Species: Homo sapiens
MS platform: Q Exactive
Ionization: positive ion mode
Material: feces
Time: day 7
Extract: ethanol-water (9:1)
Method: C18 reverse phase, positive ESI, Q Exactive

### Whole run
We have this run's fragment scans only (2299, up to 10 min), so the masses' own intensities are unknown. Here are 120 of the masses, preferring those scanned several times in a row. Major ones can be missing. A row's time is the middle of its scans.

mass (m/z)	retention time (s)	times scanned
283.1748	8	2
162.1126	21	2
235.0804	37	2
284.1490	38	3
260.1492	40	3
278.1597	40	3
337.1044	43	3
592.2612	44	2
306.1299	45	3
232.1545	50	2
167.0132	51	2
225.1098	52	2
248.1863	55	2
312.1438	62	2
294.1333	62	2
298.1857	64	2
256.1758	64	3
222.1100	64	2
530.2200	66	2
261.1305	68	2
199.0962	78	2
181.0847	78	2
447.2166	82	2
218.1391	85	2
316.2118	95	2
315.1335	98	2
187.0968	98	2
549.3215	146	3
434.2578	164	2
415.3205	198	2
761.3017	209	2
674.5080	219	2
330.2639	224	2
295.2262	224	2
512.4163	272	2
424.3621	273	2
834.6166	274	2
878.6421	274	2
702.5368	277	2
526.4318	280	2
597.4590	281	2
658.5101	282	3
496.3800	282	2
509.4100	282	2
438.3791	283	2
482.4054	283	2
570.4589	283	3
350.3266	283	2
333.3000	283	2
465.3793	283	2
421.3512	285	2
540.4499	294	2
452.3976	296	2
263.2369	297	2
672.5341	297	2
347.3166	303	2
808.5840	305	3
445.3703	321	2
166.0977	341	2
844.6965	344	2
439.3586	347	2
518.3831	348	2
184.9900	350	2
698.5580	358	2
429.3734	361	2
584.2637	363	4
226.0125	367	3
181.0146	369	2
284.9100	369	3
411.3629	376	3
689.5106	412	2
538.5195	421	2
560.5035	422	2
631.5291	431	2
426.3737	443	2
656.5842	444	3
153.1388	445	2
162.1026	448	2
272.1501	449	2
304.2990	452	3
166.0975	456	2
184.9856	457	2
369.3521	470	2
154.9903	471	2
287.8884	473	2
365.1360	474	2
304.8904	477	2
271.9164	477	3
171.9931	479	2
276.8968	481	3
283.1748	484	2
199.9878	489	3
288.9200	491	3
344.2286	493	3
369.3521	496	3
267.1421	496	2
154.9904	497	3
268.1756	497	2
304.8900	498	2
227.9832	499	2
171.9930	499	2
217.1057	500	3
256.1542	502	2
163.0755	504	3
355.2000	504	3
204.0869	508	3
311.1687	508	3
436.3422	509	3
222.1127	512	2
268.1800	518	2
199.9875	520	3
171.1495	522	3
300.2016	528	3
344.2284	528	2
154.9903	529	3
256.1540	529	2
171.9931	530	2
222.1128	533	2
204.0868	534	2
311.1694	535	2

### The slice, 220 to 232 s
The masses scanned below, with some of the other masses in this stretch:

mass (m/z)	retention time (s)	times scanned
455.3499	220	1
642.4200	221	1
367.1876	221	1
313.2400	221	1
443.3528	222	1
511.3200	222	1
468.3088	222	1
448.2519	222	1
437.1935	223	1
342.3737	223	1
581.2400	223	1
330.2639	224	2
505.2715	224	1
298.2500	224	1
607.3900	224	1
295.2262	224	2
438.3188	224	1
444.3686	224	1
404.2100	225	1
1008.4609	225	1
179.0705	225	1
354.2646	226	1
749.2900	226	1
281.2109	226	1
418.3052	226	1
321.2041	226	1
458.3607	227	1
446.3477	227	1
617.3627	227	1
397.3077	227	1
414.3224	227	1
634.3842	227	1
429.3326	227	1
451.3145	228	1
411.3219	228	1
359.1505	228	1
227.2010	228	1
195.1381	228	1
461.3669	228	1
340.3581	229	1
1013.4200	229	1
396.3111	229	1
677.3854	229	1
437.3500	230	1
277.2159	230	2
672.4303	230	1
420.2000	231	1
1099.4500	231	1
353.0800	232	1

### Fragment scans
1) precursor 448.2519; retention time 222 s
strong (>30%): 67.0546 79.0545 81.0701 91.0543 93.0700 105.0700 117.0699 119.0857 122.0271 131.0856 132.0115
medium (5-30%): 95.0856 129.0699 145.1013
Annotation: Ion formula probably C25H38NO4S+. Estimated probability 0.53.
Peak assignments:
145.1013: C11H13+
132.0115: C4H6NO2S+
131.0856: C10H11+
129.0699: C10H9+
122.0271: C3H8NO2S+
119.0857: C9H11+
117.0699: C9H9+
105.0700: C8H9+
95.0856: C7H11+
93.0700: C7H9+
91.0543: C7H7+
81.0701: C6H9+
79.0545: C6H7+
67.0546: C5H7+

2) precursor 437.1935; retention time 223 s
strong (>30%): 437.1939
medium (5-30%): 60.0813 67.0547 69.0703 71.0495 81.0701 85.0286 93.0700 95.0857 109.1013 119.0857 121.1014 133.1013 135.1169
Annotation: Ion C24H30NaO6+, likely [M+Na]+ of C24H30O6; structure open. Estimated probability 0.73.
Peak assignments:
437.1939: precursor
135.1169: C10H15+
133.1013: C10H13+
121.1014: C9H13+
119.0857: C9H11+
109.1013: C8H13+
95.0857: C7H11+
93.0700: C7H9+
85.0286: C4H5O2+
81.0701: C6H9+
71.0495: C4H7O+
69.0703: C5H9+
67.0547: C5H7+

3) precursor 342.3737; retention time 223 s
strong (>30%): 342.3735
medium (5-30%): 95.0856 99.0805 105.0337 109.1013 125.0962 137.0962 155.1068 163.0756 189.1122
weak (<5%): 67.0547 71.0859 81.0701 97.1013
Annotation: Ion formula probably C22H48NO+.

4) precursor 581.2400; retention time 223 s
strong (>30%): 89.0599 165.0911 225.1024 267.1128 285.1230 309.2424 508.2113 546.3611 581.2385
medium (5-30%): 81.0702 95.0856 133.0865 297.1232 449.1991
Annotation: Ion formula probably C33H33N4O6+. This scan alone may not settle the call. Estimated probability 0.82.
Peak assignments:
581.2385: precursor
508.2113: C32H30NO5+ (loss of CH3N3O)
449.1991: C28H25N4O2+
297.1232: C17H17N2O3+
285.1230: C16H17N2O3+
267.1128: C16H15N2O2+
225.1024: C14H13N2O+
165.0911: C10H13O2+
95.0856: C7H11+
81.0702: C6H9+

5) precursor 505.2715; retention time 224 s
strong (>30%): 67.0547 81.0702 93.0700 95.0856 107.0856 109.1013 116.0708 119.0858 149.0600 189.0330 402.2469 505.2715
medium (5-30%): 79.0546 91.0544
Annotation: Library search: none. No formula scored well. Fragments with one fitting formula: 119.0858 C9H11+, 116.0708 C5H10NO2+, 109.1013 C8H13+, 107.0856 C8H11+, 95.0856 C7H11+, 93.0700 C7H9+, 91.0544 C7H7+, 81.0702 C6H9+, 79.0546 C6H7+, 67.0547 C5H7+. Possible markers: 91.0544 (benzyl or tropylium).

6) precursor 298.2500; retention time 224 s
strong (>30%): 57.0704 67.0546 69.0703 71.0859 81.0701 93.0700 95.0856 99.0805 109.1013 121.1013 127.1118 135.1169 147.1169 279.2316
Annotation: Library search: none. Formula candidates: C16H32N3O2+, score 0.10. Fragments with one fitting formula: 147.1169 C11H15+, 135.1169 C10H15+, 121.1013 C9H13+, 109.1013 C8H13+, 95.0856 C7H11+, 93.0700 C7H9+, 81.0701 C6H9+, 71.0859 C5H11+, 69.0703 C5H9+, 67.0546 C5H7+, 57.0704 C4H9+.

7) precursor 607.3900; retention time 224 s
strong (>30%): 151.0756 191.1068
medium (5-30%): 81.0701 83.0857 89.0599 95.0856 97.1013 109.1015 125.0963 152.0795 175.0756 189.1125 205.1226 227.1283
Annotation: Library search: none. No formula scored well. Fragments with one fitting formula: 109.1015 C8H13+, 97.1013 C7H13+, 95.0856 C7H11+, 89.0599 C4H9O2+, 83.0857 C6H11+, 81.0701 C6H9+.

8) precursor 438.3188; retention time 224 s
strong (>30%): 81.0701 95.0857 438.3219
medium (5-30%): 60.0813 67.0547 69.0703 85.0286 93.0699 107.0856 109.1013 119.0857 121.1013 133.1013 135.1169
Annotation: Tentatively the lipid CAR 18:3;O (C25H43NO5, [M+H]+). Estimated probability 0.61.
Peak assignments:
438.3219: precursor
135.1169: C10H15+
133.1013: C10H13+
121.1013: C9H13+
119.0857: C9H11+
109.1013: C8H13+
107.0856: C8H11+
95.0857: C7H11+
93.0699: C7H9+
85.0286: C4H5O2+
81.0701: C6H9+
69.0703: C5H9+
67.0547: C5H7+
60.0813: C3H10N+

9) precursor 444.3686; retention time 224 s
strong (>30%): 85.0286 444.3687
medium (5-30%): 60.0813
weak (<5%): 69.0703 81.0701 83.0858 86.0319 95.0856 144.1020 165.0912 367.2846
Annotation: Level 3: CAR 18:0;O | C25H49NO5 | [M+H]+.
Peak assignments:
444.3687: precursor
85.0286: C4H5O2+
60.0813: C3H10N+

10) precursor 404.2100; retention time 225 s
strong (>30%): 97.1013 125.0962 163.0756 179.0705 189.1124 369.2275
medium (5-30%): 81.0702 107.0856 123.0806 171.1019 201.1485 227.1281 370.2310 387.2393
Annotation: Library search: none. No formula scored well. Fragments with one fitting formula: 107.0856 C8H11+, 97.1013 C7H13+, 81.0702 C6H9+.

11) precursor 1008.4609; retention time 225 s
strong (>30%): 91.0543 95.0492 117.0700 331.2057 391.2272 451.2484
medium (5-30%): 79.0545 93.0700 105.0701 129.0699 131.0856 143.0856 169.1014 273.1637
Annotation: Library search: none. No formula scored well. Fragments with one fitting formula: 169.1014 C13H13+, 143.0856 C11H11+, 131.0856 C10H11+, 129.0699 C10H9+, 117.0700 C9H9+, 105.0701 C8H9+, 93.0700 C7H9+, 91.0543 C7H7+, 79.0545 C6H7+. Possible markers: 91.0543 (benzyl or tropylium).

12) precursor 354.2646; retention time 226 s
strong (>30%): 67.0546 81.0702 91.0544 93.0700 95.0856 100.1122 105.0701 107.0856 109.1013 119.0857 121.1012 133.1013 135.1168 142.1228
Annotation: The ion is C20H36NO4+. Estimated probability 1.00.
Peak assignments:
135.1168: C10H15+
133.1013: C10H13+
121.1012: C9H13+
119.0857: C9H11+
109.1013: C8H13+
107.0856: C8H11+
105.0701: C8H9+
95.0856: C7H11+
93.0700: C7H9+
91.0544: C7H7+
81.0702: C6H9+
67.0546: C5H7+

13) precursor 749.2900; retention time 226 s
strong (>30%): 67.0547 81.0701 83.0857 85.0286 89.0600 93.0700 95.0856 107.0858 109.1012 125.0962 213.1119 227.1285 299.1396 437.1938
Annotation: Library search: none. No formula scored well. Fragments with one fitting formula: 109.1012 C8H13+, 107.0858 C8H11+, 95.0856 C7H11+, 93.0700 C7H9+, 89.0600 C4H9O2+, 85.0286 C4H5O2+, 83.0857 C6H11+, 81.0701 C6H9+, 67.0547 C5H7+. Possible markers: 89.0600 (polyethylene glycol unit).

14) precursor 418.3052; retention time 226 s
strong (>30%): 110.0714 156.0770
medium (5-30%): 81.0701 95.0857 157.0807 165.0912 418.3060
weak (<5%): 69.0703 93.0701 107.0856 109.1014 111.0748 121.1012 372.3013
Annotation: Ion C24H40N3O3+, likely [M+H]+ of C24H39N3O3; structure open. Estimated probability 0.91. Class: Carboxylic acids and derivatives.
Peak assignments:
418.3060: precursor
372.3013: C23H38N3O+ (loss of CH2O2)
165.0912: C10H13O2+
156.0770: C6H10N3O2+
110.0714: C5H8N3+
109.1014: C8H13+
107.0856: C8H11+
95.0857: C7H11+
81.0701: C6H9+
69.0703: C5H9+

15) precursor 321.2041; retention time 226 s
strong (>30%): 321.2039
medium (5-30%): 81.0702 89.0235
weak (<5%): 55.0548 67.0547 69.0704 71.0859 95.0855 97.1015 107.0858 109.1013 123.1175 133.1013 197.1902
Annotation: Tentatively the lipid FA 17:2;O2 (C17H30O4, [M+Na]+). Estimated probability 0.53.
Peak assignments:
321.2039: precursor
197.1902: C13H25O+
133.1013: C10H13+
123.1175: C9H15+
109.1013: C8H13+
107.0858: C8H11+
97.1015: C7H13+
95.0855: C7H11+
89.0235: C3H5O3+
81.0702: C6H9+
71.0859: C5H11+
69.0704: C5H9+
67.0547: C5H7+
55.0548: C4H7+

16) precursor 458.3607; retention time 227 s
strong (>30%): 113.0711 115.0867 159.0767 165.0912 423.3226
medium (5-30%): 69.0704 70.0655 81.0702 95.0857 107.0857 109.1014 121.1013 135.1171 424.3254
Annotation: Level 3: related to the [M+H]+ ion of 3-hydroxyhexadecanoyl citrulline, CCCCCCCCCCCCCC(O)CC(=O)NC(CCCNC(N)=O)C(=O)O, with +C2H4 (+28.0313 Da). Ion C24H48N3O5+, neutral C24H47N3O5. Probably C2H4 more (chain two carbons longer, or two methyls); the site is not known. Treat the relationship as a lead only.
Peak assignments:
423.3226: C24H43N2O4+ (loss of H2O + NH3)
159.0767: C6H11N2O3+
135.1171: C10H15+
121.1013: C9H13+
115.0867: C5H11N2O+
113.0711: C5H9N2O+
109.1014: C8H13+
107.0857: C8H11+
95.0857: C7H11+
81.0702: C6H9+
70.0655: C4H8N+
69.0704: C5H9+

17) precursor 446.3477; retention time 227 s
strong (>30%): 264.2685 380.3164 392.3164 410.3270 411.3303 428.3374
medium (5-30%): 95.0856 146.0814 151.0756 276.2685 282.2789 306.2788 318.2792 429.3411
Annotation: Ion C24H48NO6+, likely [M+H]+ of C24H47NO6; structure open. Estimated probability 0.79.
Peak assignments:
428.3374: C24H46NO5+ (loss of H2O)
410.3270: C24H44NO4+ (loss of 2 H2O)
392.3164: C24H42NO3+ (loss of 3 H2O)
380.3164: C23H42NO3+
318.2792: C21H36NO+
282.2789: C18H36NO+
264.2685: C18H34N+
151.0756: C9H11O2+
146.0814: C6H12NO3+
95.0856: C7H11+

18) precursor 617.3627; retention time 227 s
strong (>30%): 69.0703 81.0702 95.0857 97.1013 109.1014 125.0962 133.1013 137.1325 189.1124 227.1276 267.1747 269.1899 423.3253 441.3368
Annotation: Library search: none. No formula scored well. Fragments with one fitting formula: 137.1325 C10H17+, 133.1013 C10H13+, 109.1014 C8H13+, 97.1013 C7H13+, 95.0857 C7H11+, 81.0702 C6H9+, 69.0703 C5H9+.

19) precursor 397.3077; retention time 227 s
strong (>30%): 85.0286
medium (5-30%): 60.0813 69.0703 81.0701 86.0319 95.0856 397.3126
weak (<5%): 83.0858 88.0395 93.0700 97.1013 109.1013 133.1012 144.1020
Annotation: The ion is C27H41O2+. Estimated probability 0.91.
Peak assignments:
397.3126: precursor
97.1013: C7H13+
95.0856: C7H11+
85.0286: C4H5O2+
83.0858: C6H11+
81.0701: C6H9+
69.0703: C5H9+

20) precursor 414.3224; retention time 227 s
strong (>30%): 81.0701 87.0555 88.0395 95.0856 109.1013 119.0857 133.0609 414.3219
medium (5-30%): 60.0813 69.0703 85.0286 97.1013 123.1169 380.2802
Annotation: Ion formula probably C23H44NO5+. Estimated probability 0.82.
Peak assignments:
414.3219: precursor
380.2802: C22H38NO4+
123.1169: C9H15+
119.0857: C9H11+
109.1013: C8H13+
97.1013: C7H13+
95.0856: C7H11+
88.0395: C3H6NO2+
85.0286: C4H5O2+
81.0701: C6H9+
69.0703: C5H9+
60.0813: C3H10N+

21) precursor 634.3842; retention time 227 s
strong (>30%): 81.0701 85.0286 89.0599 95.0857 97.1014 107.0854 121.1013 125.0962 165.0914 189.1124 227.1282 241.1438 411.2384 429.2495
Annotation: The ion is C31H56NO12+. Estimated probability 0.99.
Peak assignments:
429.2495: C22H37O8+
411.2384: C22H35O7+
241.1438: C13H21O4+
227.1282: C12H19O4+
189.1124: C9H17O4+
165.0914: C10H13O2+
125.0962: C8H13O+
121.1013: C9H13+
107.0854: C8H11+
97.1014: C7H13+
95.0857: C7H11+
89.0599: C4H9O2+
85.0286: C4H5O2+
81.0701: C6H9+

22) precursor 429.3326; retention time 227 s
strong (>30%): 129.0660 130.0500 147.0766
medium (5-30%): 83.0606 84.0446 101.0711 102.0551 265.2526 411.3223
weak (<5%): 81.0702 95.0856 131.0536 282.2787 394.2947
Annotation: Ion C23H45N2O5+, likely [M+H]+ of C23H44N2O5; structure open. Estimated probability 0.99. Class: Carboxylic acids and derivatives.
Peak assignments:
411.3223: C23H43N2O4+ (loss of H2O)
265.2526: C18H33O+
147.0766: C5H11N2O3+
130.0500: C5H8NO3+
129.0660: C5H9N2O2+
102.0551: C4H8NO2+
101.0711: C4H9N2O+
84.0446: C4H6NO+
83.0606: C4H7N2+

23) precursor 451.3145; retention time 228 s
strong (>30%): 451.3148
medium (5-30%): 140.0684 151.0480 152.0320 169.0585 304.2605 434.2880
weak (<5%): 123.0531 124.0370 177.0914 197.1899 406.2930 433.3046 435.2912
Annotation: Appears at about the same time as scan 22, and together they fit one molecule, C23H44N2O5, as [M+H]+ there and [M+Na]+ here. The ion is then C23H44N2NaO5+.
Peak assignments:
451.3148: precursor
434.2880: C23H41NNaO5+ (loss of NH3)
433.3046: C23H42N2NaO4+ (loss of H2O)
406.2930: C22H41NNaO4+ (loss of CH3NO)
304.2605: C18H35NNaO+
197.1899: C13H25O+
177.0914: C11H13O2+
169.0585: C5H10N2NaO3+
152.0320: C5H7NNaO3+
151.0480: C5H8N2NaO2+
140.0684: C5H11NNaO2+
124.0370: C4H7NNaO2+
123.0531: C4H8N2NaO+
Structure candidates for C23H44N2O5 [M+Na]+, most likely first:
CCCCCCCCCCCCCCCC(O)CC(=O)NC(CCC(N)=O)C(=O)O (in silico), p=7%
CCCCCCC(O)CCCCCCCCCCC(=O)NC(CCC(N)=O)C(=O)O (in silico), p=6%
none of these, p=87%

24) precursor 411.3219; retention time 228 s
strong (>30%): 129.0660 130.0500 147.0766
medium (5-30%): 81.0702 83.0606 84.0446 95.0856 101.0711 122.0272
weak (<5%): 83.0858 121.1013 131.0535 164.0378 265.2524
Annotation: Comes out with scan 22, and the two masses fit one molecule, C23H44N2O5, as [M+H]+ there and [M+H-H2O]+ here. That would make the ion C23H43N2O4+.
Peak assignments:
265.2524: C18H33O+
147.0766: C5H11N2O3+
130.0500: C5H8NO3+
129.0660: C5H9N2O2+
121.1013: C9H13+
101.0711: C4H9N2O+
95.0856: C7H11+
84.0446: C4H6NO+
83.0858: C6H11+
83.0606: C4H7N2+
81.0702: C6H9+

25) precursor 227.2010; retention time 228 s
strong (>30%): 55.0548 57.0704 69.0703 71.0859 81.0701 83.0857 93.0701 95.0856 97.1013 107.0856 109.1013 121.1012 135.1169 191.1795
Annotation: The ion is C14H27O2+. Estimated probability 1.00.
Peak assignments:
191.1795: C14H23+ (loss of 2 H2O)
121.1012: C9H13+
109.1013: C8H13+
107.0856: C8H11+
97.1013: C7H13+
95.0856: C7H11+
93.0701: C7H9+
83.0857: C6H11+
81.0701: C6H9+
71.0859: C5H11+
69.0703: C5H9+
57.0704: C4H9+
55.0548: C4H7+

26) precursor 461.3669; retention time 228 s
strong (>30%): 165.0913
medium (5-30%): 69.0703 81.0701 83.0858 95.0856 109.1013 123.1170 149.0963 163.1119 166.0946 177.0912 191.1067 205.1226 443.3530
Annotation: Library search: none. Formula candidates: C26H53O4S+, score 0.40. Fragments with one fitting formula: 123.1170 C9H15+, 109.1013 C8H13+, 95.0856 C7H11+, 83.0858 C6H11+, 81.0701 C6H9+, 69.0703 C5H9+.

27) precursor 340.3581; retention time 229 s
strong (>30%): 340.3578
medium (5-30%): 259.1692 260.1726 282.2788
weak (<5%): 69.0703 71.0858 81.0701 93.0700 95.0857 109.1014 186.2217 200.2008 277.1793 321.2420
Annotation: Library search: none. No formula scored well. Fragments with one fitting formula: 109.1014 C8H13+, 95.0857 C7H11+, 93.0700 C7H9+, 81.0701 C6H9+, 71.0858 C5H11+, 69.0703 C5H9+.

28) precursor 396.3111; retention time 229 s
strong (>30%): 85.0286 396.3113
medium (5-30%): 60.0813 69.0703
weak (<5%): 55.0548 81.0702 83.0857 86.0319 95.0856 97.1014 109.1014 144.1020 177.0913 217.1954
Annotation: The ion is C23H42NO4+. Estimated probability 1.00.
Peak assignments:
396.3113: precursor
144.1020: C7H14NO2+
95.0856: C7H11+
85.0286: C4H5O2+
81.0702: C6H9+
69.0703: C5H9+
60.0813: C3H10N+

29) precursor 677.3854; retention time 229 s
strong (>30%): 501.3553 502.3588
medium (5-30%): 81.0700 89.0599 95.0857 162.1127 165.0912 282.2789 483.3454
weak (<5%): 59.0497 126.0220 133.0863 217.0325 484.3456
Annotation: Ion C35H58NaO11+, likely [M+Na]+ of C35H58O11; structure open. This ion alone may not settle the call. Estimated probability 0.90.
Peak assignments:
501.3553: C29H50NaO5+
165.0912: C10H13O2+
133.0863: C6H13O3+
95.0857: C7H11+
89.0599: C4H9O2+
81.0700: C6H9+

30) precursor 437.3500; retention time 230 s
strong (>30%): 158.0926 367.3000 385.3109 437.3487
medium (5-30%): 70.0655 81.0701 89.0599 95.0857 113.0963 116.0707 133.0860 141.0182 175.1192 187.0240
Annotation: Ion formula probably C24H45N4O3+. Estimated probability 0.80.
Peak assignments:
437.3487: precursor
385.3109: C24H39N3O+•
367.3000: C24H37N3+•
175.1192: C6H15N4O2+
158.0926: C6H12N3O2+
116.0707: C5H10NO2+
113.0963: C7H13O+
95.0857: C7H11+
81.0701: C6H9+
70.0655: C4H8N+

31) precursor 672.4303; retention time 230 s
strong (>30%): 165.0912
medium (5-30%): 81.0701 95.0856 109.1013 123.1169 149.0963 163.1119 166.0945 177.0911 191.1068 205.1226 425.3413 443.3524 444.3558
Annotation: Appears at about the same time as scan 29, and together they fit one molecule, C35H58O11, as [M+Na]+ there and [M+NH4]+ here. The ion is then C35H62NO11+.
Peak assignments:
443.3524: C29H47O3+
205.1226: C13H17O2+
191.1068: C12H15O2+
177.0911: C11H13O2+
165.0912: C10H13O2+
163.1119: C11H15O+
149.0963: C10H13O+
123.1169: C9H15+
109.1013: C8H13+
95.0856: C7H11+
81.0701: C6H9+

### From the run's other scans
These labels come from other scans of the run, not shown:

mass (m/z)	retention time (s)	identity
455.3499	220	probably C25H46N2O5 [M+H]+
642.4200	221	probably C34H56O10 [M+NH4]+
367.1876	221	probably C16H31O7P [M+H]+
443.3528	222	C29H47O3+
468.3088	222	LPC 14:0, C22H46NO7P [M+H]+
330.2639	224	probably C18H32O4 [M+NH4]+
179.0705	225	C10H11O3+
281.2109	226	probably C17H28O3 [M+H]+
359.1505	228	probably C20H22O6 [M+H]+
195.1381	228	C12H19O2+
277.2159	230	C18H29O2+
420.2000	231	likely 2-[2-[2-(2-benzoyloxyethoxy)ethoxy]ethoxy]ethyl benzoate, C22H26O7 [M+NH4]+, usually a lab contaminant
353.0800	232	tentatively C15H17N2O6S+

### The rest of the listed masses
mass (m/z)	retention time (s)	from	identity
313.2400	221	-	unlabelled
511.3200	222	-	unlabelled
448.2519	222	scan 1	tentatively C25H38NO4S+
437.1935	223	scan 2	probably C24H30O6 [M+Na]+
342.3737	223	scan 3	tentatively C22H48NO+
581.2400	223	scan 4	tentatively C33H33N4O6+
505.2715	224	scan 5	unlabelled
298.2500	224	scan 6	unlabelled
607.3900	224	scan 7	unlabelled
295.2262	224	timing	probably [M+H-H2O]+ of the molecule that gives 330.2639 (C18H32O4)
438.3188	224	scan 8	tentatively CAR 18:3;O, C25H43NO5 [M+H]+
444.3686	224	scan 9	CAR 18:0;O, C25H49NO5 [M+H]+
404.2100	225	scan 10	unlabelled
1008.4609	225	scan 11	unlabelled
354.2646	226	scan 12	C20H36NO4+
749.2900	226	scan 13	unlabelled
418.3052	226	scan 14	probably C24H39N3O3 [M+H]+
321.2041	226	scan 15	tentatively FA 17:2;O2, C17H30O4 [M+Na]+
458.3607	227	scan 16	probably C24H47N3O5 [M+H]+
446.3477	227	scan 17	probably C24H47NO6 [M+H]+
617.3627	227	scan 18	unlabelled
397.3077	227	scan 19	C27H41O2+
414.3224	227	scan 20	tentatively C23H44NO5+
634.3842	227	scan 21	C31H56NO12+
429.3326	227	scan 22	probably C23H44N2O5 [M+H]+
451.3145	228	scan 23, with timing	probably [M+Na]+ of the molecule that gives 429.3326 (C23H44N2O5)
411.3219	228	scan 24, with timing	probably [M+H-H2O]+ of the molecule that gives 429.3326 (C23H44N2O5)
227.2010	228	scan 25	C14H27O2+
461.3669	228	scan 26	unlabelled
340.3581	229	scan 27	unlabelled
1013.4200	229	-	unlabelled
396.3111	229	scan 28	C23H42NO4+
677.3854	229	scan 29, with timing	probably [M+Na]+ of the molecule that gives 672.4303 (C35H58O11)
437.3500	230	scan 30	tentatively C24H45N4O3+
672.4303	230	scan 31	probably C35H58O11 [M+NH4]+
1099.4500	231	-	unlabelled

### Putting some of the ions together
- At 224 s, 2 masses probably come from one molecule, C18H32O4: 330.2639 [M+NH4]+ and 295.2262 [M+H-H2O]+.
- At 227 s, 3 masses probably come from one molecule, C23H44N2O5: 429.3326 [M+H]+, 451.3145 [M+Na]+ and 411.3219 [M+H-H2O]+.
- At 230 s, 2 masses probably come from one molecule, C35H58O11: 672.4303 [M+NH4]+ and 677.3854 [M+Na]+.